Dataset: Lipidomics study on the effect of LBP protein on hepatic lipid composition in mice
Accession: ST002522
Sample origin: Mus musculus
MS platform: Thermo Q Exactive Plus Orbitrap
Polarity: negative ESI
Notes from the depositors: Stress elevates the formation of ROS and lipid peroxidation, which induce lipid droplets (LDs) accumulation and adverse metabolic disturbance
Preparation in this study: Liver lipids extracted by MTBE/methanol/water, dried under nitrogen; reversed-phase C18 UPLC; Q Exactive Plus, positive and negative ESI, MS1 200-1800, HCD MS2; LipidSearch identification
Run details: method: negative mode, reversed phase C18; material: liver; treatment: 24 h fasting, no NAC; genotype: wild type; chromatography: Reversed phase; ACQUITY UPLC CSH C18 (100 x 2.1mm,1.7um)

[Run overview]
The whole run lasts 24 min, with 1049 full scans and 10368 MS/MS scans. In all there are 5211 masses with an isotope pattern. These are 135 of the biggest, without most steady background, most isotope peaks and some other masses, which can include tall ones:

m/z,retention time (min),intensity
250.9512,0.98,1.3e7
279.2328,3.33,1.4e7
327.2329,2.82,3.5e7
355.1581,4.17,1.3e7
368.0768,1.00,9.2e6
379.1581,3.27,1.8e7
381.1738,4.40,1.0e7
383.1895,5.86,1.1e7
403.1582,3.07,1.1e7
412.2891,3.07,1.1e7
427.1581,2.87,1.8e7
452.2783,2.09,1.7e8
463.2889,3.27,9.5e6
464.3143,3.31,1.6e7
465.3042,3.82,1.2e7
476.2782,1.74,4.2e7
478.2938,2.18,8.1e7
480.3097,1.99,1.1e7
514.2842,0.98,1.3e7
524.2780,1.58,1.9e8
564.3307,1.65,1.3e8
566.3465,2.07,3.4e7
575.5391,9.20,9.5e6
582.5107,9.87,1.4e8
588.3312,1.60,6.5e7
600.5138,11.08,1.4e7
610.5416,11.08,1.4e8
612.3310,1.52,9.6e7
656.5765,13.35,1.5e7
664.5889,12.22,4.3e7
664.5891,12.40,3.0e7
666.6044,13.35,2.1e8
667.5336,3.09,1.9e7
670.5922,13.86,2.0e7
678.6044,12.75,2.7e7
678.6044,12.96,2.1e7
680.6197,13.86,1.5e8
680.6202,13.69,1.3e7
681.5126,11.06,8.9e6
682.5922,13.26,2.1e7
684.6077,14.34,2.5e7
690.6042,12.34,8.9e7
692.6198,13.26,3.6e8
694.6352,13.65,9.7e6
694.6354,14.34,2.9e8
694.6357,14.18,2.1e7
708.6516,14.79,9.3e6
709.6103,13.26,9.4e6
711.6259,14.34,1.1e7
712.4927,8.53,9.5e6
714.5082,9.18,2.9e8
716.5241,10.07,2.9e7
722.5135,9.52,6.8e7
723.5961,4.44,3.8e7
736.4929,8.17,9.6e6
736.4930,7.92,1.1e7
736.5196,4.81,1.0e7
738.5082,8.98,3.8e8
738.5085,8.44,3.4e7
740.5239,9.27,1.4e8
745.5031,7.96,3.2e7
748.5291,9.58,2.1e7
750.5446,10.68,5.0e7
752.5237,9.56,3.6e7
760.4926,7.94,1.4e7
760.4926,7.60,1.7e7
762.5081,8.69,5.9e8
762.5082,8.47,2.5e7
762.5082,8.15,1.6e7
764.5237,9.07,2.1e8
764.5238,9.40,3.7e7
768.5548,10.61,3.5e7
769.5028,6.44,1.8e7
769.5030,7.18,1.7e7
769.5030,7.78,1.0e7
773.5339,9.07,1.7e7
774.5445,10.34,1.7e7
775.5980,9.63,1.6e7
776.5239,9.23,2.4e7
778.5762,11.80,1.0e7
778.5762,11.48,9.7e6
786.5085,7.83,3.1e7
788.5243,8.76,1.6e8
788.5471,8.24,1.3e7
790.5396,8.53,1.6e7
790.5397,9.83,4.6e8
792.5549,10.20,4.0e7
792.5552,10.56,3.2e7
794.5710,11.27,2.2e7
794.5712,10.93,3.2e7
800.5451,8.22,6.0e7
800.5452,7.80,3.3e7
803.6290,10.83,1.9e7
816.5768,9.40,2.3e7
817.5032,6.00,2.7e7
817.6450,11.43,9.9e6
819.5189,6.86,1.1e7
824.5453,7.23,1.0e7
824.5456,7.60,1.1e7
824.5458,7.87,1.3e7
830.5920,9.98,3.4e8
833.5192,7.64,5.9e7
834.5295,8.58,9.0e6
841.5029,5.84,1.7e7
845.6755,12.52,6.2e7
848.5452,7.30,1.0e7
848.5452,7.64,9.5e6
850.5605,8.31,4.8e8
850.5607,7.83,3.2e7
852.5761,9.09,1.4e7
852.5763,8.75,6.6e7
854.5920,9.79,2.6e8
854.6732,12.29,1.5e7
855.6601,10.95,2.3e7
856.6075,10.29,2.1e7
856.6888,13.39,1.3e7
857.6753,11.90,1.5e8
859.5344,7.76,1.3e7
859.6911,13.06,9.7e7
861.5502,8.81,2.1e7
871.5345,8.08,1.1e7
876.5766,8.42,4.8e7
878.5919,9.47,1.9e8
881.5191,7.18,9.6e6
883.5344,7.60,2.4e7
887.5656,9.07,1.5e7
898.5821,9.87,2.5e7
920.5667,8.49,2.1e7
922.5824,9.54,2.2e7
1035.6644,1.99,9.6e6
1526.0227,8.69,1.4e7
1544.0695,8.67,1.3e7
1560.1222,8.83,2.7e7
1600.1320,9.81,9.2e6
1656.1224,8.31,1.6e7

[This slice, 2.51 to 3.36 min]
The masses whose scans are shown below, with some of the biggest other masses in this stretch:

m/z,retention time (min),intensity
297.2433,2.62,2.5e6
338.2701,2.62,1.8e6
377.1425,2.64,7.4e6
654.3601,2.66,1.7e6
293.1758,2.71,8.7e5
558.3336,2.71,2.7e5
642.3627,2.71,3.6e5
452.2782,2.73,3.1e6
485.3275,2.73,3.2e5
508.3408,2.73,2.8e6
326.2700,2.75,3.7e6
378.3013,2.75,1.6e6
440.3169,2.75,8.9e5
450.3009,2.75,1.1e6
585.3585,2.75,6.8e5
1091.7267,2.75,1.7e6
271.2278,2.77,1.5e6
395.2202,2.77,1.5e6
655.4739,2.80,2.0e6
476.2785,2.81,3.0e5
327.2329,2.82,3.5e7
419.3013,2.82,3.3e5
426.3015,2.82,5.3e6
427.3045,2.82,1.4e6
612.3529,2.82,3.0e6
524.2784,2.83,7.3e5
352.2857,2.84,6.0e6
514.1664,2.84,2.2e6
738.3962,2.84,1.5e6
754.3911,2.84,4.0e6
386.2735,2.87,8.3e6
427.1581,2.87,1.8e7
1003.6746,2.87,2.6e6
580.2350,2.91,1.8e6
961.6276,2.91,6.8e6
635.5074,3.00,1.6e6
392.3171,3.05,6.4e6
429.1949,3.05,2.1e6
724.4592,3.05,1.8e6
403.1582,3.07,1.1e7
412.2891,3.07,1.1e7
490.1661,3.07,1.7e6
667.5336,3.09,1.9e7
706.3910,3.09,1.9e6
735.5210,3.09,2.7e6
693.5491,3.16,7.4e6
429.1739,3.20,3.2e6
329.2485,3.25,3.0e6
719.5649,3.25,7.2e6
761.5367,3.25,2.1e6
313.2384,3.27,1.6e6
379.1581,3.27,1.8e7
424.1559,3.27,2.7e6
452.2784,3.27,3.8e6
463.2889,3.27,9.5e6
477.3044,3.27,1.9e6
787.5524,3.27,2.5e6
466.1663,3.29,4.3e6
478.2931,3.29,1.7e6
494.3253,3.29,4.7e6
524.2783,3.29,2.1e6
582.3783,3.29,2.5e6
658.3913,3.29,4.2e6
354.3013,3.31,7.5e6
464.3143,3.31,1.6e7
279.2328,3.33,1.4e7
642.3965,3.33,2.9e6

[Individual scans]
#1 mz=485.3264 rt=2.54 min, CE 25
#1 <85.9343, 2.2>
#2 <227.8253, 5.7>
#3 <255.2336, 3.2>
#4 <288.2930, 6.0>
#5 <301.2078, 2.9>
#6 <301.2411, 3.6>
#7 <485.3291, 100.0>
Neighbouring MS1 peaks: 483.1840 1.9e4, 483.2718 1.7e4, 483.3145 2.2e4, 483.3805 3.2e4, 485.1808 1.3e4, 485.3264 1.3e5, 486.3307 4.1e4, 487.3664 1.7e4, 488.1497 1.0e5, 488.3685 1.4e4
Ion formula probably C30H45O5-. A better scan would help confirm this.

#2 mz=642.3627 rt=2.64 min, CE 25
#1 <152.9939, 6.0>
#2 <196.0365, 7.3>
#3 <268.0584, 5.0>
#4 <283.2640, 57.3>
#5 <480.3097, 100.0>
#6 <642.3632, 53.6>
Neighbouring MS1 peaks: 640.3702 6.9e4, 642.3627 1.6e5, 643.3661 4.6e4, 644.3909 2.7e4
Ion C29H57NO12P-, likely [M-H]- of C29H58NO12P; structure open. Confidence 0.83. Class: Glycerophospholipids.
Ranked candidates for C29H58NO12P [M-H]-: CCCCCCCCCCCCCCCCCC(=O)OCC(O)COP(=O)(O)OCCNCC1(O)OCC(O)C(O)C1O, p=0.31; CCCCCCCCCCCCCCCCCC(=O)OC(CO)COP(=O)(O)OCCNCC1(O)OCC(O)C(O)C1O, p=0.20; CCCCCCCCCCCCCCCCCC(=O)OC(COC1OC(CO)C(O)C(O)C1O)COP(=O)(O)OCCN (in silico), p=0.03; CCCCCCCCCCCCCCCCCC(=O)OCC(O)COP(=O)(O)OCCNC1OC(CO)C(O)C(O)C1O (in silico), p=0.03; other, p=0.43
Peak formulas, by exact mass: m/z 642.3632 precursor; m/z 480.3097 C23H47NO7P- loss of C6H10O5; m/z 283.2640 C18H35O2-; m/z 268.0584 C8H15NO7P-

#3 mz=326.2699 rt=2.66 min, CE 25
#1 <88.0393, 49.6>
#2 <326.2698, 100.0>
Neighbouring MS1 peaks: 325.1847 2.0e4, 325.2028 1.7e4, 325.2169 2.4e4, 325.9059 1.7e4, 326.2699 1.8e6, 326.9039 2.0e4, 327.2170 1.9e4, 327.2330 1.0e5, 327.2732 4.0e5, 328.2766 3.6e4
Ion formula probably C19H36NO3-.

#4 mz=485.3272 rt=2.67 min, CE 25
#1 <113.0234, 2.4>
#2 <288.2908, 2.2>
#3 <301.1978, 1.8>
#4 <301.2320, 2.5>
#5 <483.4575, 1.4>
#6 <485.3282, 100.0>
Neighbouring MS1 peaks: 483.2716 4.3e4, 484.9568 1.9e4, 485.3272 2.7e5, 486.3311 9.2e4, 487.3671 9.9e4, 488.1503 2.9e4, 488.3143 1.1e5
Ion formula probably C30H45O5-.

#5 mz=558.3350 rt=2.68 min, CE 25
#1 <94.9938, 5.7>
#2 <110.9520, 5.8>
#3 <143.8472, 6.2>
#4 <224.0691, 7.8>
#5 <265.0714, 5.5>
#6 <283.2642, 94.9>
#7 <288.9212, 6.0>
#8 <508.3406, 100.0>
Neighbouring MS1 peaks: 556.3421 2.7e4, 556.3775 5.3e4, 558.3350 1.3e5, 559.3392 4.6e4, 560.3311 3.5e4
Composition C26H54ClNO7P-; not identified further.

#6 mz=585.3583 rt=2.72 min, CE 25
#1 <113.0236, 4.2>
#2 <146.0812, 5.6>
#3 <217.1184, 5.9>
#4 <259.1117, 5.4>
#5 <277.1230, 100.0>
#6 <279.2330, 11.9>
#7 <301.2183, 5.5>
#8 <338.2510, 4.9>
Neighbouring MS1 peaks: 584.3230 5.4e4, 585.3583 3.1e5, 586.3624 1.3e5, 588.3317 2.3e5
Ion formula probably C30H53N2O7S-. Confidence 0.63.
Peak formulas, by exact mass: m/z 338.2510 C20H36NOS-; m/z 279.2330 C18H31O2-; m/z 217.1184 C9H17N2O4-; m/z 146.0812 C6H12NO3-; m/z 113.0236 C5H5O3-

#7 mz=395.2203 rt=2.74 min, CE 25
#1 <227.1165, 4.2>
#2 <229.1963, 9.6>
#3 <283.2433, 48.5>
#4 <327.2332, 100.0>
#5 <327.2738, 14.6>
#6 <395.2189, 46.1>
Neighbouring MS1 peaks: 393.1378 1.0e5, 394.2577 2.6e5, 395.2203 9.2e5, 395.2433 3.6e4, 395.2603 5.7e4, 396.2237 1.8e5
Tentatively the lipid FA 22:6 (C22H32O2, [M-H+HCOONa]-). Another ion of the same compound would help confirm this. Confidence 0.51.
Peak formulas, by exact mass: m/z 395.2189 precursor; m/z 327.2332 C22H31O2- loss of CHNaO2; m/z 283.2433 C21H31- loss of C2HNaO4; m/z 229.1963 C17H25- loss of C6H7NaO4

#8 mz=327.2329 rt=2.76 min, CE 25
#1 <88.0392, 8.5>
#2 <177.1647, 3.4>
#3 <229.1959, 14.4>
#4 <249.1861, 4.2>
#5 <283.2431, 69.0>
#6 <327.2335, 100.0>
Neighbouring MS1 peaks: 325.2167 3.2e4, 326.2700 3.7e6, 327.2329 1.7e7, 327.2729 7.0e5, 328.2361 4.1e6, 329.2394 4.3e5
Composition C22H31O2-; not identified further. Confidence 1.00. Class: Fatty Acyls. Possibly formed in the source.
Peak formulas, by exact mass: m/z 327.2335 precursor; m/z 283.2431 C21H31- loss of CO2; m/z 249.1861 C16H25O2- loss of C6H6; m/z 229.1959 C17H25- loss of C5H6O2; m/z 177.1647 C13H21- loss of C9H10O2

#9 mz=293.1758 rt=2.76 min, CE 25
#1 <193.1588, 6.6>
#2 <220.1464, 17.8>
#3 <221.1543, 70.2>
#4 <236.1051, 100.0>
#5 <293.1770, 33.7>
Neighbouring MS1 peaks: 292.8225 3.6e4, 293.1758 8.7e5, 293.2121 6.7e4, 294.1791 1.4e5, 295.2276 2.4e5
Ion C17H25O4-, likely [M-H]- of C17H26O4; structure open. Confidence 0.98.
Ranked candidates for C17H26O4 [M-H]-: CC(C)(C)C1=CC(O)(CCC(=O)O)C=C(C(C)(C)C)C1=O, p=0.37; CCOC(=O)C1=CC(O)(C(C)(C)C)C(=O)C(C(C)(C)C)=C1, p=0.04; (3,5-ditert-butyl-4-hydroxyphenyl) 3-hydroxypropanoate, CC(C)(C)c1cc(OC(=O)CCO)cc(C(C)(C)C)c1O, p=0.04; other, p=0.55
Peak formulas, by exact mass: m/z 293.1770 precursor; m/z 236.1051 C13H16O4-•; m/z 221.1543 C14H21O2- loss of C3H4O2; m/z 220.1464 C14H20O2-•; m/z 193.1588 C13H21O- loss of C4H4O3

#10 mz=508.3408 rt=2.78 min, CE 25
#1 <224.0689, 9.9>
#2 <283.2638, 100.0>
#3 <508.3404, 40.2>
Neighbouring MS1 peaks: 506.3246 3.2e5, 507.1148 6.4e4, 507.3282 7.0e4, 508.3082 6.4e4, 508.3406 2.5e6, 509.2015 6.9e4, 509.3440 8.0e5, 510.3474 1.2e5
Ion C25H51NO7P-, likely [M-H]- of C25H52NO7P; structure open. Confidence 0.99. Class: Glycerophospholipids.
Ranked candidates for C25H52NO7P [M-H]-: CCCCCCCCCCCCCCCCCC(=O)OCC(O)COP(=O)(O)OCCN(C)C, p=0.47; other, p=0.53
Peak formulas, by exact mass: m/z 508.3404 precursor; m/z 283.2638 C18H35O2-; m/z 224.0689 C7H15NO5P-

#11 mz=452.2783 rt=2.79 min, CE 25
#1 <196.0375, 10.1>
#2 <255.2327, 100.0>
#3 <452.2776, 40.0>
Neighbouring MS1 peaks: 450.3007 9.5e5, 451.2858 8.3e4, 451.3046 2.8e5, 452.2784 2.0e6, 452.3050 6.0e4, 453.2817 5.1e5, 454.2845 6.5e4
LPE 16:0, C21H44NO7P, [M-H]-; lysophosphatidylethanolamine by its class-specific fragments.
Peak formulas, by exact mass: m/z 452.2776 precursor; m/z 255.2327 C16H31O2- loss of C5H12NO5P; m/z 196.0375 C5H11NO5P-

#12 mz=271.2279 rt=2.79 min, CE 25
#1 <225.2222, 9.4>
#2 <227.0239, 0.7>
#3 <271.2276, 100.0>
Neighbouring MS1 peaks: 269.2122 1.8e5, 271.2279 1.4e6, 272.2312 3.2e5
Composition C16H31O3-; not identified further. A better scan would help confirm this. Confidence 0.98.
Peak formulas, by exact mass: m/z 271.2276 precursor; m/z 225.2222 C15H29O- loss of CH2O2

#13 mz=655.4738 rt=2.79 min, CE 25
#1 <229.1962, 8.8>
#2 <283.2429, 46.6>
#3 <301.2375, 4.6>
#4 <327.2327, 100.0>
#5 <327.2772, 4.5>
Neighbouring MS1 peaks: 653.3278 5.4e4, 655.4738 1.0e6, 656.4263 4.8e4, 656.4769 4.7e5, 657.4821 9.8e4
Elutes with scan 7, and the two masses fit one molecule, C22H32O2, as [M-H+HCOONa]- there and [2M-H]- here. That would make the ion C44H63O4-.
Peak formulas, by exact mass: m/z 327.2327 C22H31O2-; m/z 301.2375 C17H33O4-; m/z 283.2429 C21H31-; m/z 229.1962 C17H25-

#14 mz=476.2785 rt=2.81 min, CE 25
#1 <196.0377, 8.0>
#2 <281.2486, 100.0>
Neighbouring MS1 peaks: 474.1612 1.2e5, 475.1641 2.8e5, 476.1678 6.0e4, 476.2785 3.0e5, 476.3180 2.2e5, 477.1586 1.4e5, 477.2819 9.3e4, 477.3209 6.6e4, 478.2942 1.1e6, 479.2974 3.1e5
Likely the lipid LPE 18:2 (C23H44NO7P, [M-H]-). Confidence 0.86.
Peak formulas, by exact mass: m/z 281.2486 C18H33O2- loss of C5H10NO5P; m/z 196.0377 C5H11NO5P-

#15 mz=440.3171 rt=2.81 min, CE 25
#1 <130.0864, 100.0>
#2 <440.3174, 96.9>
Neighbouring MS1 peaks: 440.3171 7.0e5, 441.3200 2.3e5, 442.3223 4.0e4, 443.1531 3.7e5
Ion C28H42NO3-, likely [M-H]- of C28H43NO3; structure open. A better scan would help confirm this. Confidence 0.89.
Peak formulas, by exact mass: m/z 440.3174 precursor; m/z 130.0864 C6H12NO2-

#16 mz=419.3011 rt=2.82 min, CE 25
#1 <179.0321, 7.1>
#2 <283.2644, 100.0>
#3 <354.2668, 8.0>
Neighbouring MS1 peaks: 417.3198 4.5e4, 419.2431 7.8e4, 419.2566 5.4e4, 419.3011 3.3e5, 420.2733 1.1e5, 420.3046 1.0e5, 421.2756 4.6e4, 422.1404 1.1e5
Ion formula probably C22H43O7-. Confidence 0.59.
Peak formulas, by exact mass: m/z 283.2644 C18H35O2- loss of C4H8O5

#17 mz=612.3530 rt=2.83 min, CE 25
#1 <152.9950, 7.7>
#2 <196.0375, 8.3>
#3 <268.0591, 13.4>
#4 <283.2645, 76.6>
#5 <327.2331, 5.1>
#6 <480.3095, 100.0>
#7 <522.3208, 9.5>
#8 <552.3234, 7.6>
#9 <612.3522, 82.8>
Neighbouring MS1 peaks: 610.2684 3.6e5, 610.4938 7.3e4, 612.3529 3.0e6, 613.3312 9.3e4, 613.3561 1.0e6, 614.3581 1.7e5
Ion formula probably C28H55NO11P-. Another ion of the same compound would help confirm this. Confidence 0.65.
Peak formulas, by exact mass: m/z 612.3522 precursor; m/z 522.3208 C25H49NO8P- loss of C3H6O3; m/z 480.3095 C23H47NO7P- loss of C5H8O4; m/z 327.2331 C22H31O2-; m/z 283.2645 C18H35O2-; m/z 268.0591 C8H15NO7P-; m/z 196.0375 C5H11NO5P-; m/z 152.9950 C3H6O5P-

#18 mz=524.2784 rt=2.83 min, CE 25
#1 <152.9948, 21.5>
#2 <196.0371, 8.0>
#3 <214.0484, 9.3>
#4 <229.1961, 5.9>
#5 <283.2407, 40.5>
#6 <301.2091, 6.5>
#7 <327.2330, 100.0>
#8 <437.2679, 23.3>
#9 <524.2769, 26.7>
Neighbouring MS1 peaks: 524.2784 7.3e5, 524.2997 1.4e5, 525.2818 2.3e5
lysophosphatidylethanolamine; LPE 22:6; C27H44NO7P; [M-H]-.
Peak formulas, by exact mass: m/z 524.2769 precursor; m/z 327.2330 C22H31O2- loss of C5H12NO5P; m/z 229.1961 C17H25-; m/z 214.0484 C5H13NO6P-; m/z 196.0371 C5H11NO5P-; m/z 152.9948 C3H6O5P-

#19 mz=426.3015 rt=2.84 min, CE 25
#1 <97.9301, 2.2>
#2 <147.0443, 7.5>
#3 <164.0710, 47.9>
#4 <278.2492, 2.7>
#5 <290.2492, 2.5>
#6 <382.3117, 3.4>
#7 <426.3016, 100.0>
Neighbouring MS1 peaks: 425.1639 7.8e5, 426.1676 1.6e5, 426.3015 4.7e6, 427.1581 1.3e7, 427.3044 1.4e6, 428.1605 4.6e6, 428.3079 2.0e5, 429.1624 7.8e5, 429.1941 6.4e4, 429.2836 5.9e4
Tentatively the lipid FA 18:2 amide of phenylalanine (C27H41NO3, [M-H]-). Confidence 0.59.
Peak formulas, by exact mass: m/z 426.3016 precursor; m/z 382.3117 C26H40NO- loss of CO2; m/z 290.2492 C19H32NO- loss of C8H8O2; m/z 278.2492 C18H32NO- loss of C9H8O2; m/z 164.0710 C9H10NO2-; m/z 147.0443 C9H7O2-

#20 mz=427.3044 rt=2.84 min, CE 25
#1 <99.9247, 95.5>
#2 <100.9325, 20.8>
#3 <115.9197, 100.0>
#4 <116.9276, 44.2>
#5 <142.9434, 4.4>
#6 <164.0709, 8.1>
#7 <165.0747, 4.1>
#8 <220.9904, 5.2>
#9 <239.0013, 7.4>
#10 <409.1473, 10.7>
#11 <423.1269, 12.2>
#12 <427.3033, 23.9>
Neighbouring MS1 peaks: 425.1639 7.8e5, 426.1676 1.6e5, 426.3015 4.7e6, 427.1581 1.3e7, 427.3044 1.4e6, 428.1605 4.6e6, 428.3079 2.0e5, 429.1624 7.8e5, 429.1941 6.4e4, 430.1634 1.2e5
Composition C27H40NO3-; not identified further. The selected precursor is its M+1 isotope peak. The spectrum may be mixed.

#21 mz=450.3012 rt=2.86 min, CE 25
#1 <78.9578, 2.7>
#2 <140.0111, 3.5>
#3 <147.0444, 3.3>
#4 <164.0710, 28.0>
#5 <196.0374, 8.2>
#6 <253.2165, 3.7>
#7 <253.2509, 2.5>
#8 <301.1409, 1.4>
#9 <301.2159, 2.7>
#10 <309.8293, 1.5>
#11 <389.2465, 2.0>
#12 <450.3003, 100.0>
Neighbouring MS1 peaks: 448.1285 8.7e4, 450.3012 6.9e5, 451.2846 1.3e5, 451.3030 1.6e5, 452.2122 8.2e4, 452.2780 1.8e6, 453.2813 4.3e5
Tentatively the lipid FA 20:4 amide of phenylalanine (C29H41NO3, [M-H]-). A better scan would help confirm this. Confidence 0.57.
Peak formulas, by exact mass: m/z 450.3003 precursor; m/z 253.2165 C16H29O2- loss of C13H11NO; m/z 164.0710 C9H10NO2-; m/z 147.0444 C9H7O2-

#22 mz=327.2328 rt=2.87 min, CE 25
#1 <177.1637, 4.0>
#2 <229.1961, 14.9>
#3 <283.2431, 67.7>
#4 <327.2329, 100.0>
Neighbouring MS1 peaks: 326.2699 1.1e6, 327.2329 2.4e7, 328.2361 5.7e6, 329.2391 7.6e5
Composition C22H31O2-; not identified further. Confidence 1.00. Class: Fatty Acyls.
Peak formulas, by exact mass: m/z 327.2329 precursor; m/z 283.2431 C21H31- loss of CO2; m/z 229.1961 C17H25- loss of C5H6O2

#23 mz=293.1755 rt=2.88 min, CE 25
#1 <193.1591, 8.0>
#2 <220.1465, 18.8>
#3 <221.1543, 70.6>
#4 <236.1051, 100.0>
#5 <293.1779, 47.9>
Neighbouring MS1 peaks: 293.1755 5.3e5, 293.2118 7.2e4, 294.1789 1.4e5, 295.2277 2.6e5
Ion C17H25O4-, likely [M-H]- of C17H26O4; structure open. Confidence 0.98.
Ranked candidates for C17H26O4 [M-H]-: CC(C)(C)C1=CC(O)(CCC(=O)O)C=C(C(C)(C)C)C1=O, p=0.36; CCOC(=O)C1=CC(O)(C(C)(C)C)C(=O)C(C(C)(C)C)=C1, p=0.04; (3,5-ditert-butyl-4-hydroxyphenyl) 3-hydroxypropanoate, CC(C)(C)c1cc(OC(=O)CCO)cc(C(C)(C)C)c1O, p=0.04; other, p=0.56
Peak formulas, by exact mass: m/z 293.1779 precursor; m/z 236.1051 C13H16O4-•; m/z 221.1543 C14H21O2- loss of C3H4O2; m/z 220.1465 C14H20O2-•; m/z 193.1591 C13H21O- loss of C4H4O3

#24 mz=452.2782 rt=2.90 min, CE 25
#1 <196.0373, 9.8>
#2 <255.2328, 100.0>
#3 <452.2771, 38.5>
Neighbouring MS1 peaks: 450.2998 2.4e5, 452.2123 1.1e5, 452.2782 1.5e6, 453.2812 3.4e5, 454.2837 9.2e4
LPE 16:0, C21H44NO7P, [M-H]-; lysophosphatidylethanolamine by its class-specific fragments.
Peak formulas, by exact mass: m/z 452.2771 precursor; m/z 255.2328 C16H31O2- loss of C5H12NO5P; m/z 196.0373 C5H11NO5P-

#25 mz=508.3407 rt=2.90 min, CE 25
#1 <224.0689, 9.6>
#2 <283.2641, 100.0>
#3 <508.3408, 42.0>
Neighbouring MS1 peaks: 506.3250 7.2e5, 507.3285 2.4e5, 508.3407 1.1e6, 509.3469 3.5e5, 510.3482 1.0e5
Ion C25H51NO7P-, likely [M-H]- of C25H52NO7P; structure open. Confidence 0.99. Class: Glycerophospholipids.
Ranked candidates for C25H52NO7P [M-H]-: CCCCCCCCCCCCCCCCCC(=O)OCC(O)COP(=O)(O)OCCN(C)C, p=0.47; other, p=0.53
Peak formulas, by exact mass: m/z 508.3408 precursor; m/z 283.2641 C18H35O2-; m/z 224.0689 C7H15NO5P-

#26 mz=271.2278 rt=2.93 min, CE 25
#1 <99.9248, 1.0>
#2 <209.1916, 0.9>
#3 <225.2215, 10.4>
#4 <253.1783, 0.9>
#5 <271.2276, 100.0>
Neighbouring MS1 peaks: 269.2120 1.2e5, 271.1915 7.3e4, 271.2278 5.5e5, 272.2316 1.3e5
Composition C16H31O3-; not identified further. Confidence 1.00.
Peak formulas, by exact mass: m/z 271.2276 precursor; m/z 225.2215 C15H29O- loss of CH2O2; m/z 209.1916 C14H25O- loss of C2H6O2

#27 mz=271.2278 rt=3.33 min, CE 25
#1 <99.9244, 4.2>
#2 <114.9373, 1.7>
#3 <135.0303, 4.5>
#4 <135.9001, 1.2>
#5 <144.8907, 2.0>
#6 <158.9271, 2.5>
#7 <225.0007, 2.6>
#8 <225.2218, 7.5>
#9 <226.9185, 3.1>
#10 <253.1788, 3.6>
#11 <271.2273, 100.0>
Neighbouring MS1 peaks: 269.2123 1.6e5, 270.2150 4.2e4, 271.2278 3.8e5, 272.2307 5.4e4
Composition C16H31O3-; not identified further.

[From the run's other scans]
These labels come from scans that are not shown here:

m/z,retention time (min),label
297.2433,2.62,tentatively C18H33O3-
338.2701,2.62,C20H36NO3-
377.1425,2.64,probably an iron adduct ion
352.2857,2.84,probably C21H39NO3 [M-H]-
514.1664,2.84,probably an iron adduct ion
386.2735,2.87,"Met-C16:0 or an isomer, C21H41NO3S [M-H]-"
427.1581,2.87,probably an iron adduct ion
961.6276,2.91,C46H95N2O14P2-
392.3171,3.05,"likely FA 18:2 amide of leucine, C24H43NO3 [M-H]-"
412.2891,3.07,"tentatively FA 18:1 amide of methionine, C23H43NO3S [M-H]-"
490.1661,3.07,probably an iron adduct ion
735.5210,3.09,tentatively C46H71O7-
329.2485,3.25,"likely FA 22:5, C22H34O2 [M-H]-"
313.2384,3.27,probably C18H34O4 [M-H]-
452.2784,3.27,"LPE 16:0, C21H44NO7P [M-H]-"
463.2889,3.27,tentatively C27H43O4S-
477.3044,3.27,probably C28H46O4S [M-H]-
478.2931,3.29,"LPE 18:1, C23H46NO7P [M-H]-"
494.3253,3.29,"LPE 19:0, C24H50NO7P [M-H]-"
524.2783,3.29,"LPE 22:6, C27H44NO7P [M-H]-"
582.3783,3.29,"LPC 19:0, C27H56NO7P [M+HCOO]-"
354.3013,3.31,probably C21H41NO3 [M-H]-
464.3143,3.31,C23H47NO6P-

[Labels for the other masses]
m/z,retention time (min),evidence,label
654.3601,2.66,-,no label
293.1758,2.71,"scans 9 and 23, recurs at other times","probably C17H26O4 [M-H]- (perhaps background, or a peak's tail)"
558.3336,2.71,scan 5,probably C26H54ClNO7P-
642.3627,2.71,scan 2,probably C29H58NO12P [M-H]-
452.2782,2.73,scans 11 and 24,"LPE 16:0, C21H44NO7P [M-H]-"
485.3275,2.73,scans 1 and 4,tentatively C30H45O5-
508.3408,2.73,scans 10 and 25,probably C25H52NO7P [M-H]-
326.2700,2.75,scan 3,tentatively C19H36NO3-
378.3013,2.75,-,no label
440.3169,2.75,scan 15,probably C28H43NO3 [M-H]-
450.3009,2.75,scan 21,"tentatively FA 20:4 amide of phenylalanine, C29H41NO3 [M-H]-"
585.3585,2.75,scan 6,tentatively C30H53N2O7S-
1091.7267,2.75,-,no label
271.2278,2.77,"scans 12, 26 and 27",probably C16H31O3-
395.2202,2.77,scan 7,"tentatively FA 22:6, C22H32O2 [M-H+HCOONa]-"
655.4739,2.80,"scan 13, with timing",probably [2M-H]- of the molecule that gives 395.2202 (tentatively FA 22:6)
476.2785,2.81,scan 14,"likely LPE 18:2, C23H44NO7P [M-H]-"
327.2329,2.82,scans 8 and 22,C22H31O2-
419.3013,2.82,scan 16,tentatively C22H43O7-
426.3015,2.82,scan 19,"tentatively FA 18:2 amide of phenylalanine, C27H41NO3 [M-H]-"
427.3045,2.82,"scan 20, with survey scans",probably an isotope peak of 426.3015
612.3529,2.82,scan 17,tentatively C28H55NO11P-
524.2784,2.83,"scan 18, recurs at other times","LPE 22:6, C27H44NO7P [M-H]- (perhaps background, or a peak's tail)"
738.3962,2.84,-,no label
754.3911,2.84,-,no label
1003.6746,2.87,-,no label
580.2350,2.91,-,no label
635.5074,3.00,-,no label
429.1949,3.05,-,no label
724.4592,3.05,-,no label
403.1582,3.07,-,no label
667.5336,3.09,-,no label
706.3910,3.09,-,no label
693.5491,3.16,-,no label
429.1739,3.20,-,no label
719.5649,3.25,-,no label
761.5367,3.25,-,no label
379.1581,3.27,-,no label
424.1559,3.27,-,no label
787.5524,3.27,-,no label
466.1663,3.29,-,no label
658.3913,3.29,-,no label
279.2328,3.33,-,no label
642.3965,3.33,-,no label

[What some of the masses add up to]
- At 2.77 min, 2 masses probably come from one molecule, tentatively FA 22:6 (C22H32O2): 395.2202 [M-H+HCOONa]- and 655.4739 [2M-H]-.